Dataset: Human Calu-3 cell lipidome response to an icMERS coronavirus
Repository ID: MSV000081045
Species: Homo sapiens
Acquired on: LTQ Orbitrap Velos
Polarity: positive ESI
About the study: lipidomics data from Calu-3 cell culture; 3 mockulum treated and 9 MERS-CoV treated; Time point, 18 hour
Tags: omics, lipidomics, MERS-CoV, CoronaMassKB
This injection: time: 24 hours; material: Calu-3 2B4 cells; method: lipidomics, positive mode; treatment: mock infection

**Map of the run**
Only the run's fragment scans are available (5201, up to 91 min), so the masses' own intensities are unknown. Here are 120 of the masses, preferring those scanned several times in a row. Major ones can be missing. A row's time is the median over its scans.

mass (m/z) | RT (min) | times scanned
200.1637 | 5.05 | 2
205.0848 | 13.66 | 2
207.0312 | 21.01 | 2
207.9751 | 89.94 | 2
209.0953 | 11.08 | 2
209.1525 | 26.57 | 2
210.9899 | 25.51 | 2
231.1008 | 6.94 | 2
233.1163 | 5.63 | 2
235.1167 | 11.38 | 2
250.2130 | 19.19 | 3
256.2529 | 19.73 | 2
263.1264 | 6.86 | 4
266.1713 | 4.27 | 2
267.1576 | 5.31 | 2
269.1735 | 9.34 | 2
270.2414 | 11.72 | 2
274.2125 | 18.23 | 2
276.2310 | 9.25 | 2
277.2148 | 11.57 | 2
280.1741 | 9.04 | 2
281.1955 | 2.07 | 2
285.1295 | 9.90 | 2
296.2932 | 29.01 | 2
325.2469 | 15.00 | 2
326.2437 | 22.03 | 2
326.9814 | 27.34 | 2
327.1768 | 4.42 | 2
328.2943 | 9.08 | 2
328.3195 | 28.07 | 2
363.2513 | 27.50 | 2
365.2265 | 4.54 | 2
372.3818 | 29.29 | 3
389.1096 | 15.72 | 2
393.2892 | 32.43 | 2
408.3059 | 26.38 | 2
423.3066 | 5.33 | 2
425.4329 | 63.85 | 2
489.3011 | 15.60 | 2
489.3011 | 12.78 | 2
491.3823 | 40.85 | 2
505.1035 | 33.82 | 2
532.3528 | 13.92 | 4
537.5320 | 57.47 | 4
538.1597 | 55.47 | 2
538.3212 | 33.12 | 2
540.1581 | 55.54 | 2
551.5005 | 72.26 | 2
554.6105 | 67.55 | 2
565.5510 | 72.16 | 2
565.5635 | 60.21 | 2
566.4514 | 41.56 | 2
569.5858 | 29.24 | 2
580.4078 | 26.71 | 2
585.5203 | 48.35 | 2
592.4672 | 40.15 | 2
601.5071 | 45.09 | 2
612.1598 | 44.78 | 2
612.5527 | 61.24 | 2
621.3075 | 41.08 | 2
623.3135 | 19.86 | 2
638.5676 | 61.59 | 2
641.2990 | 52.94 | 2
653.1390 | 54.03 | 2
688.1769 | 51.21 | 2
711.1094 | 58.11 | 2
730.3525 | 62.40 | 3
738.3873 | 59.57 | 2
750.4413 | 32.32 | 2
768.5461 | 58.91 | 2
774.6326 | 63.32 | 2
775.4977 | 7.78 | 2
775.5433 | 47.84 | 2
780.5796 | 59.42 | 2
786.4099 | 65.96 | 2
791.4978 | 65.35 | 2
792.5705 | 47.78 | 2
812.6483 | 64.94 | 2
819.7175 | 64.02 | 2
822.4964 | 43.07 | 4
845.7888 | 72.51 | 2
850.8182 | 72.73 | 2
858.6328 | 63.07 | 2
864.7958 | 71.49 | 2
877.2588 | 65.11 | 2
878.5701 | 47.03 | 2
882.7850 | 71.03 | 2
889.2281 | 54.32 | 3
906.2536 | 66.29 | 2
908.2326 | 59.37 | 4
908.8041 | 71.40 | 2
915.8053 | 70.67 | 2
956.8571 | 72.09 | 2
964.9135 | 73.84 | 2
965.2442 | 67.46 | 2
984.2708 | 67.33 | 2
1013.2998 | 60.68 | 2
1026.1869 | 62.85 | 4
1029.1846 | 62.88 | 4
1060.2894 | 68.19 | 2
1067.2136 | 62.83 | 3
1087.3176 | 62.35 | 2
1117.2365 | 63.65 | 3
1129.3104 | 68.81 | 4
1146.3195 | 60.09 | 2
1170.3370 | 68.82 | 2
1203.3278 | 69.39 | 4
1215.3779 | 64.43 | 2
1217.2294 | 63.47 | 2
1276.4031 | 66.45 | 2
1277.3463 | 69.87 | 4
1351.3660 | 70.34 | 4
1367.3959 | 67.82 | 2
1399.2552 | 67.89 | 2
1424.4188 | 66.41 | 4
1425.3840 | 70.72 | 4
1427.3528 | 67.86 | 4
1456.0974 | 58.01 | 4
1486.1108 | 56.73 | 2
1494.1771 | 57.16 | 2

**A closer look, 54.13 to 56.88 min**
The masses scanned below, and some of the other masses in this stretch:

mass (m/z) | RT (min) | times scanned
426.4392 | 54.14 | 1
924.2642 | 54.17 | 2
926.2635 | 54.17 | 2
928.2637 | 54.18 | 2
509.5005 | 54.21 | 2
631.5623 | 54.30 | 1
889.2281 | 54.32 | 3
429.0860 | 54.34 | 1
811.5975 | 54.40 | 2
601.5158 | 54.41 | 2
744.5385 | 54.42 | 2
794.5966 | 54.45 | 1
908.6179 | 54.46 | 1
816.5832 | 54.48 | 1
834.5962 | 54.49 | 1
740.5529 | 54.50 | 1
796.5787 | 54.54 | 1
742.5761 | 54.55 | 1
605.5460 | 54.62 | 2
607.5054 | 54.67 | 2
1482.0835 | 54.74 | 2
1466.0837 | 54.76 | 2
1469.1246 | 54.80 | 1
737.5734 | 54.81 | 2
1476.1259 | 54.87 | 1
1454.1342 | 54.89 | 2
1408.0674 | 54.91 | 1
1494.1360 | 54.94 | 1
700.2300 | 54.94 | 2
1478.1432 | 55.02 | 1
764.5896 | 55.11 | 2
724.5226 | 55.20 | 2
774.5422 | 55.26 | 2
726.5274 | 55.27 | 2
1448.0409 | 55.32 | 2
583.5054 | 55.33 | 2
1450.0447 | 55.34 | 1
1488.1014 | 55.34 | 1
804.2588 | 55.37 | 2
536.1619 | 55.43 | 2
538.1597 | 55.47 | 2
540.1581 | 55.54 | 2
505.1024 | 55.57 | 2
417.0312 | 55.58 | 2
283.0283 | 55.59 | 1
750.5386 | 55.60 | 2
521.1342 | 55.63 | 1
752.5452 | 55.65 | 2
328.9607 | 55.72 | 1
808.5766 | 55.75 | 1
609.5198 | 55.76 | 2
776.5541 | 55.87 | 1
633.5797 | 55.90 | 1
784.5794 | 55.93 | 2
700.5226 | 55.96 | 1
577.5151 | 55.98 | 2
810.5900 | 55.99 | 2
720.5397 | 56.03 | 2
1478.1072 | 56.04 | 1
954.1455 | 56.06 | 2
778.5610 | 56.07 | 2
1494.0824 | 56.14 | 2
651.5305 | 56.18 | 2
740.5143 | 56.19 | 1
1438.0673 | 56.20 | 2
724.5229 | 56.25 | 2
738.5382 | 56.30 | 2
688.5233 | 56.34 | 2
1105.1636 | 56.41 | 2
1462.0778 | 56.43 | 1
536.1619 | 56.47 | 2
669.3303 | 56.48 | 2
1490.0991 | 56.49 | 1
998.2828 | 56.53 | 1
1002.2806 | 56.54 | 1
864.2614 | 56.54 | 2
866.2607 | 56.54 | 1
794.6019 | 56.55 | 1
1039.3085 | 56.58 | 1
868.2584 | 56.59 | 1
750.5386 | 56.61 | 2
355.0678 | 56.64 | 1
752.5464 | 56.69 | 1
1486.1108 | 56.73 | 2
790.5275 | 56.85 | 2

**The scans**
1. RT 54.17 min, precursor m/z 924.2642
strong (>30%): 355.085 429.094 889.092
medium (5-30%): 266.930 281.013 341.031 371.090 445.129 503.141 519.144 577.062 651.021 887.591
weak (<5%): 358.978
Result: Likely siloxane background ion. This scan alone may not settle the call.

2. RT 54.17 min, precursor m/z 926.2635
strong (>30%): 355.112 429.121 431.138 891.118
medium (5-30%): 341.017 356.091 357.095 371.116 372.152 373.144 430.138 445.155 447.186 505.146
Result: Likely siloxane background ion. This scan alone may not settle the call.

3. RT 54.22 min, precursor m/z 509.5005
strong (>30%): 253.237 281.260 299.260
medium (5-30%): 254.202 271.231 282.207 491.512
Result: The ion is C32H65N2O2+. This scan alone may not settle the call. Much of the strong signal is not assigned to this ion.

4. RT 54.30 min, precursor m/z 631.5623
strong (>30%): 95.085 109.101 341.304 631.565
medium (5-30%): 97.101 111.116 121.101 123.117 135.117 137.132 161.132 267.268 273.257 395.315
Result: Ion C41H75O4+, likely [M+H-H2O]+ of C41H76O5; structure open. Class: Glycerolipids.
Peak formulas, by exact mass: m/z 631.565 precursor | m/z 395.315 C24H43O4+ | m/z 341.304 C21H41O3+ | m/z 273.257 C20H33+ | m/z 267.268 C18H35O+ | m/z 161.132 C12H17+ | m/z 137.132 C10H17+ | m/z 135.117 C10H15+ | m/z 123.117 C9H15+ | m/z 121.101 C9H13+ | m/z 111.116 C8H15+ | m/z 109.101 C8H13+ | m/z 97.101 C7H13+ | m/z 95.085 C7H11+

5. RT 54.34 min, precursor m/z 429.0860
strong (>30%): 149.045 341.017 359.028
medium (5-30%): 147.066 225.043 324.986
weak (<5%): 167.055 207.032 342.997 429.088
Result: Likely siloxane background ion.

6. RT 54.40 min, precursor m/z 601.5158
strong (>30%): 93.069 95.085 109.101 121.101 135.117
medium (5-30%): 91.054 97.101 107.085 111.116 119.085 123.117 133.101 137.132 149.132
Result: Ion C39H69O4+, likely [M+H-H2O]+ of C39H70O5; structure open.
Peak formulas, by exact mass: m/z 149.132 C11H17+ | m/z 137.132 C10H17+ | m/z 135.117 C10H15+ | m/z 133.101 C10H13+ | m/z 123.117 C9H15+ | m/z 121.101 C9H13+ | m/z 119.085 C9H11+ | m/z 111.116 C8H15+ | m/z 109.101 C8H13+ | m/z 107.085 C8H11+ | m/z 97.101 C7H13+ | m/z 95.085 C7H11+ | m/z 93.069 C7H9+ | m/z 91.054 C7H7+

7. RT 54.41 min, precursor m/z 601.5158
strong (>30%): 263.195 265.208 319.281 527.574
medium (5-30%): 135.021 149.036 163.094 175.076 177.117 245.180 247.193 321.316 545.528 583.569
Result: Ion formula probably C39H69O4+. This scan alone may not settle the call. Much of the strong signal is not assigned to this ion.

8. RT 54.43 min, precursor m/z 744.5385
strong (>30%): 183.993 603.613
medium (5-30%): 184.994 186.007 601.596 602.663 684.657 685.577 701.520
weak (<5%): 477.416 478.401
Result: Ion formula probably C41H77NO8P+. The selected precursor is its M+2 isotope peak.

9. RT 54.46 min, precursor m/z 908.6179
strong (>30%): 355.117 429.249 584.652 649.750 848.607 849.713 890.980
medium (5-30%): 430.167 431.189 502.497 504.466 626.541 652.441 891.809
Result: Ion formula probably C47H91NO13P+. This scan alone may not settle the call.

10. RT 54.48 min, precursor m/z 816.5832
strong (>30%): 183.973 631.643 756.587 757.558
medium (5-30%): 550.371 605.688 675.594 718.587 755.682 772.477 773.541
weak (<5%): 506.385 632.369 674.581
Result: Ion formula probably C46H84NNaO7P+. Another ion of the same compound would help confirm this.

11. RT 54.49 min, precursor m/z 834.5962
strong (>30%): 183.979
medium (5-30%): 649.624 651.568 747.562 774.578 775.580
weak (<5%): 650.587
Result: A weak lead: PC 40:6, C48H84NO8P, [M+H]+. This scan alone may not settle the call.
Peak formulas, by exact mass: m/z 774.578 C46H81NO6P+ (C2H4O2 lost)

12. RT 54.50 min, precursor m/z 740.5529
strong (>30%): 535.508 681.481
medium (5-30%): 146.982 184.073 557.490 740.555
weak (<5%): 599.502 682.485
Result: A weak lead: PC O-32:1, C40H80NO7P, [M+Na]+.
Peak formulas, by exact mass: m/z 740.555 precursor | m/z 681.481 C37H71NaO7P+ (C3H9N lost) | m/z 146.982 C2H5NaO4P+

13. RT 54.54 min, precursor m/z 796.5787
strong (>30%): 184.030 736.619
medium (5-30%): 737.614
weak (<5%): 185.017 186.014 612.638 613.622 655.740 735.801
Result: Ion formula probably C45H83NO8P+.

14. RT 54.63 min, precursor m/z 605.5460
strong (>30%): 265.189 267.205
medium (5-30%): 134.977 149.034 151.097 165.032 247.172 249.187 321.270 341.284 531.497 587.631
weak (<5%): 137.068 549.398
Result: The ion is C39H73O4+. This scan alone may not settle the call.

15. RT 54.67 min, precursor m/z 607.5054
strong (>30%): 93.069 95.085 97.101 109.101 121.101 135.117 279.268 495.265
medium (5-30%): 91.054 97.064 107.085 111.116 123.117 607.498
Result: Ion formula probably C41H67O3+.
Peak formulas, by exact mass: m/z 279.268 C19H35O+ | m/z 135.117 C10H15+ | m/z 123.117 C9H15+ | m/z 121.101 C9H13+ | m/z 111.116 C8H15+ | m/z 109.101 C8H13+ | m/z 107.085 C8H11+ | m/z 97.101 C7H13+ | m/z 97.064 C6H9O+ | m/z 95.085 C7H11+ | m/z 93.069 C7H9+ | m/z 91.054 C7H7+

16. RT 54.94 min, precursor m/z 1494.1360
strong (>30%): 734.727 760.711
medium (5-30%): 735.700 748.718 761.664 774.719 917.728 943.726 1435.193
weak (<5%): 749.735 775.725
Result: Ion formula probably C80H164N2NaO16P2+. Another ion of the same compound would help confirm this. Much of the strong signal is not assigned to this ion.

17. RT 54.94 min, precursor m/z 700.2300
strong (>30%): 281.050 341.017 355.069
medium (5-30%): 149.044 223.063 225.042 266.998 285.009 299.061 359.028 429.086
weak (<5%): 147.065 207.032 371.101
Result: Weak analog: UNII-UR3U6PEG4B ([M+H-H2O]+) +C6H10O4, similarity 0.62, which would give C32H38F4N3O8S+. By mass alone: 149.044 C5H9O5+.

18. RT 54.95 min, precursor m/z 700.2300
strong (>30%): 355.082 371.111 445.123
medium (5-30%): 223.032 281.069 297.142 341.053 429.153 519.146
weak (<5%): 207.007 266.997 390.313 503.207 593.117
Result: Likely siloxane background ion. This scan alone may not settle the call.

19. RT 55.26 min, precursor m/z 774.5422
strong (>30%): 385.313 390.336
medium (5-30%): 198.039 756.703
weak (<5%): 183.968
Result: Ion formula probably C45H77NO7P+. Class: Glycerophospholipids. This scan alone may not settle the call.
Peak formulas, by exact mass: m/z 390.336 C25H44NO2+

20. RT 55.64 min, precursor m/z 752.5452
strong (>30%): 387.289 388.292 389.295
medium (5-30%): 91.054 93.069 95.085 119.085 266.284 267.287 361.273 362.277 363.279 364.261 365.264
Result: By mass alone: 119.085 C9H11+, 95.085 C7H11+, 93.069 C7H9+, 91.054 C7H7+.

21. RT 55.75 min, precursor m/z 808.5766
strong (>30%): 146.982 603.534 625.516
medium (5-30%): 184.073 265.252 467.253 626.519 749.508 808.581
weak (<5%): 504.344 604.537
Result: The ion is C44H84NNaO8P+. Class: Glycerophospholipids.
Peak formulas, by exact mass: m/z 808.581 precursor | m/z 749.508 C41H75NaO8P+ (C3H9N lost) | m/z 467.253 C23H41NaO6P+ | m/z 265.252 C18H33O+ | m/z 146.982 C2H5NaO4P+

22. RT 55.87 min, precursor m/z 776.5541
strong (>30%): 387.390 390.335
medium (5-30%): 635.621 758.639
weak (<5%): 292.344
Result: A weak lead: PE 40:5, C45H80NO8P, [M+H-H2O]+. This scan alone may not settle the call.
Peak formulas, by exact mass: m/z 390.335 C25H44NO2+

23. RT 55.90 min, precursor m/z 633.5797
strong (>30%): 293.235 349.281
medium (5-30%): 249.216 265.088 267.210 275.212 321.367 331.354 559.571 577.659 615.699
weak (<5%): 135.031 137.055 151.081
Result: Ion formula probably C41H77O4+. This scan alone may not settle the call.

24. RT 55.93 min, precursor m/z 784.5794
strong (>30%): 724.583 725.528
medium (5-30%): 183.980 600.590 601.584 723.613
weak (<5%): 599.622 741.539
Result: Ion formula probably C44H83NO8P+. This scan alone may not settle the call.

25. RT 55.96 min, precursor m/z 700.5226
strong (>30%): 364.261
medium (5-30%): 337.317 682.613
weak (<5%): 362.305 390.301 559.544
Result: Ion formula probably C39H75NO7P+. Class: Glycerophospholipids. This scan alone may not settle the call.
Peak formulas, by exact mass: m/z 364.261 C18H39NO4P+ | m/z 362.305 C23H40NO2+

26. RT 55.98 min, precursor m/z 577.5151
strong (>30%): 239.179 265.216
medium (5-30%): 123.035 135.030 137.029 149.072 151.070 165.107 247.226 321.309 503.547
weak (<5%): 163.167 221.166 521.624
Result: Ion formula probably C37H69O4+.
Peak formulas, by exact mass: m/z 265.216 C17H29O2+ | m/z 247.226 C14H31O3+ | m/z 239.179 C18H23+

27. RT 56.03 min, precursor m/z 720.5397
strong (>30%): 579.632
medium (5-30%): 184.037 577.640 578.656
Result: Ion formula probably C39H77NO8P+. The selected precursor is its M+2 isotope peak.

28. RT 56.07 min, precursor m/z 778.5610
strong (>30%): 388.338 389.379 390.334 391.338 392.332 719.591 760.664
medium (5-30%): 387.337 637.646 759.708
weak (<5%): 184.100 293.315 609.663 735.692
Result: Ion formula probably C45H79NO7P+. The selected precursor is its M+2 isotope peak.

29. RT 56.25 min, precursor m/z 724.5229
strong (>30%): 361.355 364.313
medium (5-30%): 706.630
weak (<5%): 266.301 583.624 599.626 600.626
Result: The ion is C41H75NO7P+. Class: Glycerophospholipids. This scan alone may not settle the call.

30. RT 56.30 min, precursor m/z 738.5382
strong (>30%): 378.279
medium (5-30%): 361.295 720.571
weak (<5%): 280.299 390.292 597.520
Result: Ion formula probably C42H77NO7P+. Class: Glycerophospholipids.
Peak formulas, by exact mass: m/z 378.279 C26H36NO+

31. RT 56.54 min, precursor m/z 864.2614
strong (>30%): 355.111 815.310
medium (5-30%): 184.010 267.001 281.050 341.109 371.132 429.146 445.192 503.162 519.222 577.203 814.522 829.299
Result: Likely siloxane background ion. This scan alone may not settle the call.

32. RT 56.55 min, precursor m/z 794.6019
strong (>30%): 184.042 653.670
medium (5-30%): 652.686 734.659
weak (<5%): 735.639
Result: Ion formula probably C46H85NO7P+. This scan alone may not settle the call.

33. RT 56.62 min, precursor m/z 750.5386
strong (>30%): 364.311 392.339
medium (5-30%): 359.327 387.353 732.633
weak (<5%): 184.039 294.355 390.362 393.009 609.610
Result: Ion formula probably C43H77NO7P+. This scan alone may not settle the call.

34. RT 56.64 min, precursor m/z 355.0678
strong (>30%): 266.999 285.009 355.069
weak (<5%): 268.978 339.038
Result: Likely siloxane background ion.

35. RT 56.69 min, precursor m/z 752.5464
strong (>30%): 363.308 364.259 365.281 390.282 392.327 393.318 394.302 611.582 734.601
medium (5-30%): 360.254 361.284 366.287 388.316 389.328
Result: The ion is C43H77NO7P+. The selected precursor is its M+2 isotope peak.

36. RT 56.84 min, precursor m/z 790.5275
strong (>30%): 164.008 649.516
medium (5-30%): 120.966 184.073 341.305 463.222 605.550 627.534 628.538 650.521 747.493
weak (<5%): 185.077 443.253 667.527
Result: Ion formula probably C43H78NNaO8P+. Class: Glycerophospholipids.
Peak formulas, by exact mass: m/z 747.493 C41H73NaO8P+ (C2H5N lost) | m/z 605.550 C39H73O4+ | m/z 463.222 C23H37NaO6P+ | m/z 341.305 C21H41O3+ | m/z 164.008 C2H8NNaO4P+

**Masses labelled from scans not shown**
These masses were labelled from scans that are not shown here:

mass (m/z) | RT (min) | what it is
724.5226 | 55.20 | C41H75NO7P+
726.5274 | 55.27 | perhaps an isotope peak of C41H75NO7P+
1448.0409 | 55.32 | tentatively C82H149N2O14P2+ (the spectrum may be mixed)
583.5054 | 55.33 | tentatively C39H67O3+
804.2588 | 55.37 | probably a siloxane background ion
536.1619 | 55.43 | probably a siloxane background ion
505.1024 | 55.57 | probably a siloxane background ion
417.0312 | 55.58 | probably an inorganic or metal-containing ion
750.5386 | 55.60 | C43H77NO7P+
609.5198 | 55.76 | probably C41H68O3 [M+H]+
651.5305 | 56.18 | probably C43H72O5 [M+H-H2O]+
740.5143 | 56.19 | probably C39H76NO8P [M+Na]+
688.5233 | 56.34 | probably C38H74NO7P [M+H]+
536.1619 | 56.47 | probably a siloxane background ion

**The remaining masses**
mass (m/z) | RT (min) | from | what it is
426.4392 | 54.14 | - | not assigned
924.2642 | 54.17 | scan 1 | probably a siloxane background ion
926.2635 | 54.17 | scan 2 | probably a siloxane background ion
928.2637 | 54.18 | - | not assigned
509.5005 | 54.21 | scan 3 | probably C32H65N2O2+ (the spectrum may be mixed)
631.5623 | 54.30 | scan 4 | probably C41H76O5 [M+H-H2O]+
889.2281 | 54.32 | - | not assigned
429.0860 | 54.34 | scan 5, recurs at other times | probably a siloxane background ion (perhaps background, or a peak's tail)
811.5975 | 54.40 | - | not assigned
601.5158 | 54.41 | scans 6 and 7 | probably C39H70O5 [M+H-H2O]+
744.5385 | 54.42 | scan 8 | perhaps an isotope peak of C41H77NO8P+
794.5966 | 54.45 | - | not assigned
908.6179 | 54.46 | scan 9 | tentatively C47H91NO13P+
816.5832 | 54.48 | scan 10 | tentatively C46H84NNaO7P+
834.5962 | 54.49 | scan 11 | tentatively PC 40:6, C48H84NO8P [M+H]+
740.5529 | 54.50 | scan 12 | tentatively PC O-32:1, C40H80NO7P [M+Na]+
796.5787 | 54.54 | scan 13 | tentatively C45H83NO8P+
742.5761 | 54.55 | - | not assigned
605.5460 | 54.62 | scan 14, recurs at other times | probably C39H73O4+ (perhaps background, or a peak's tail)
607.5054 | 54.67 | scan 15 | tentatively C41H67O3+
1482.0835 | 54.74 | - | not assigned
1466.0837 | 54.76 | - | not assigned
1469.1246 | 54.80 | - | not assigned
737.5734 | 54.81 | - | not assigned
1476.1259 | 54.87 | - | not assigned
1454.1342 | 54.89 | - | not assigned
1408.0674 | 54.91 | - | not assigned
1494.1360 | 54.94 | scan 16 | tentatively C80H164N2NaO16P2+ (the spectrum may be mixed)
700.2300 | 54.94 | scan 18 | probably a siloxane background ion
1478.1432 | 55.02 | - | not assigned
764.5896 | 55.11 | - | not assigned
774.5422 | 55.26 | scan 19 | tentatively C45H77NO7P+
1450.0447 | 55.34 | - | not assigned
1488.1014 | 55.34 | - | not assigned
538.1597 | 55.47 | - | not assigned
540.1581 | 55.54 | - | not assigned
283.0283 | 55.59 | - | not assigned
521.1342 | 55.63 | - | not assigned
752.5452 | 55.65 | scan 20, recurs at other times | not assigned (perhaps background, or a peak's tail)
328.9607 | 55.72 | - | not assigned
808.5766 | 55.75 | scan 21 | C44H84NNaO8P+
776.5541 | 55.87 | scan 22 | tentatively PE 40:5, C45H80NO8P [M+H-H2O]+
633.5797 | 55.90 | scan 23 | tentatively C41H77O4+
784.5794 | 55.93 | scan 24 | tentatively C44H83NO8P+
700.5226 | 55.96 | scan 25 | tentatively C39H75NO7P+
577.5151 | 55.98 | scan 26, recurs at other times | tentatively C37H69O4+ (perhaps background, or a peak's tail)
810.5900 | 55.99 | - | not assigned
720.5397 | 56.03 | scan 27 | perhaps an isotope peak of C39H77NO8P+
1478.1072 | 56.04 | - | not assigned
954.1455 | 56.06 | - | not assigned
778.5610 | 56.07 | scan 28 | perhaps an isotope peak of C45H79NO7P+
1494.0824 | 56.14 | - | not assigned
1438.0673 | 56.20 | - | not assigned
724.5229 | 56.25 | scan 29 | probably C41H75NO7P+
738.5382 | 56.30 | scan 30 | tentatively C42H77NO7P+
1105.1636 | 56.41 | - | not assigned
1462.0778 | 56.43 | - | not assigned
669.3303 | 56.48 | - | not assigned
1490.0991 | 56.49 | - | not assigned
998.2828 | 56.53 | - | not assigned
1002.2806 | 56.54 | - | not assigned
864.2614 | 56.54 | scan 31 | probably a siloxane background ion
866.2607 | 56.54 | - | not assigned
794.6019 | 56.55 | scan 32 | tentatively C46H85NO7P+
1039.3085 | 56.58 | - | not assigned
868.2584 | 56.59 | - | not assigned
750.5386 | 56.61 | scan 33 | tentatively C43H77NO7P+
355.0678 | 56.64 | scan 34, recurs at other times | probably a siloxane background ion (perhaps background, or a peak's tail)
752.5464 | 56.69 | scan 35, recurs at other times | perhaps an isotope peak of C43H77NO7P+ (perhaps background, or a peak's tail)
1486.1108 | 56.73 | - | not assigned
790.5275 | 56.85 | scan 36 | tentatively C43H78NNaO8P+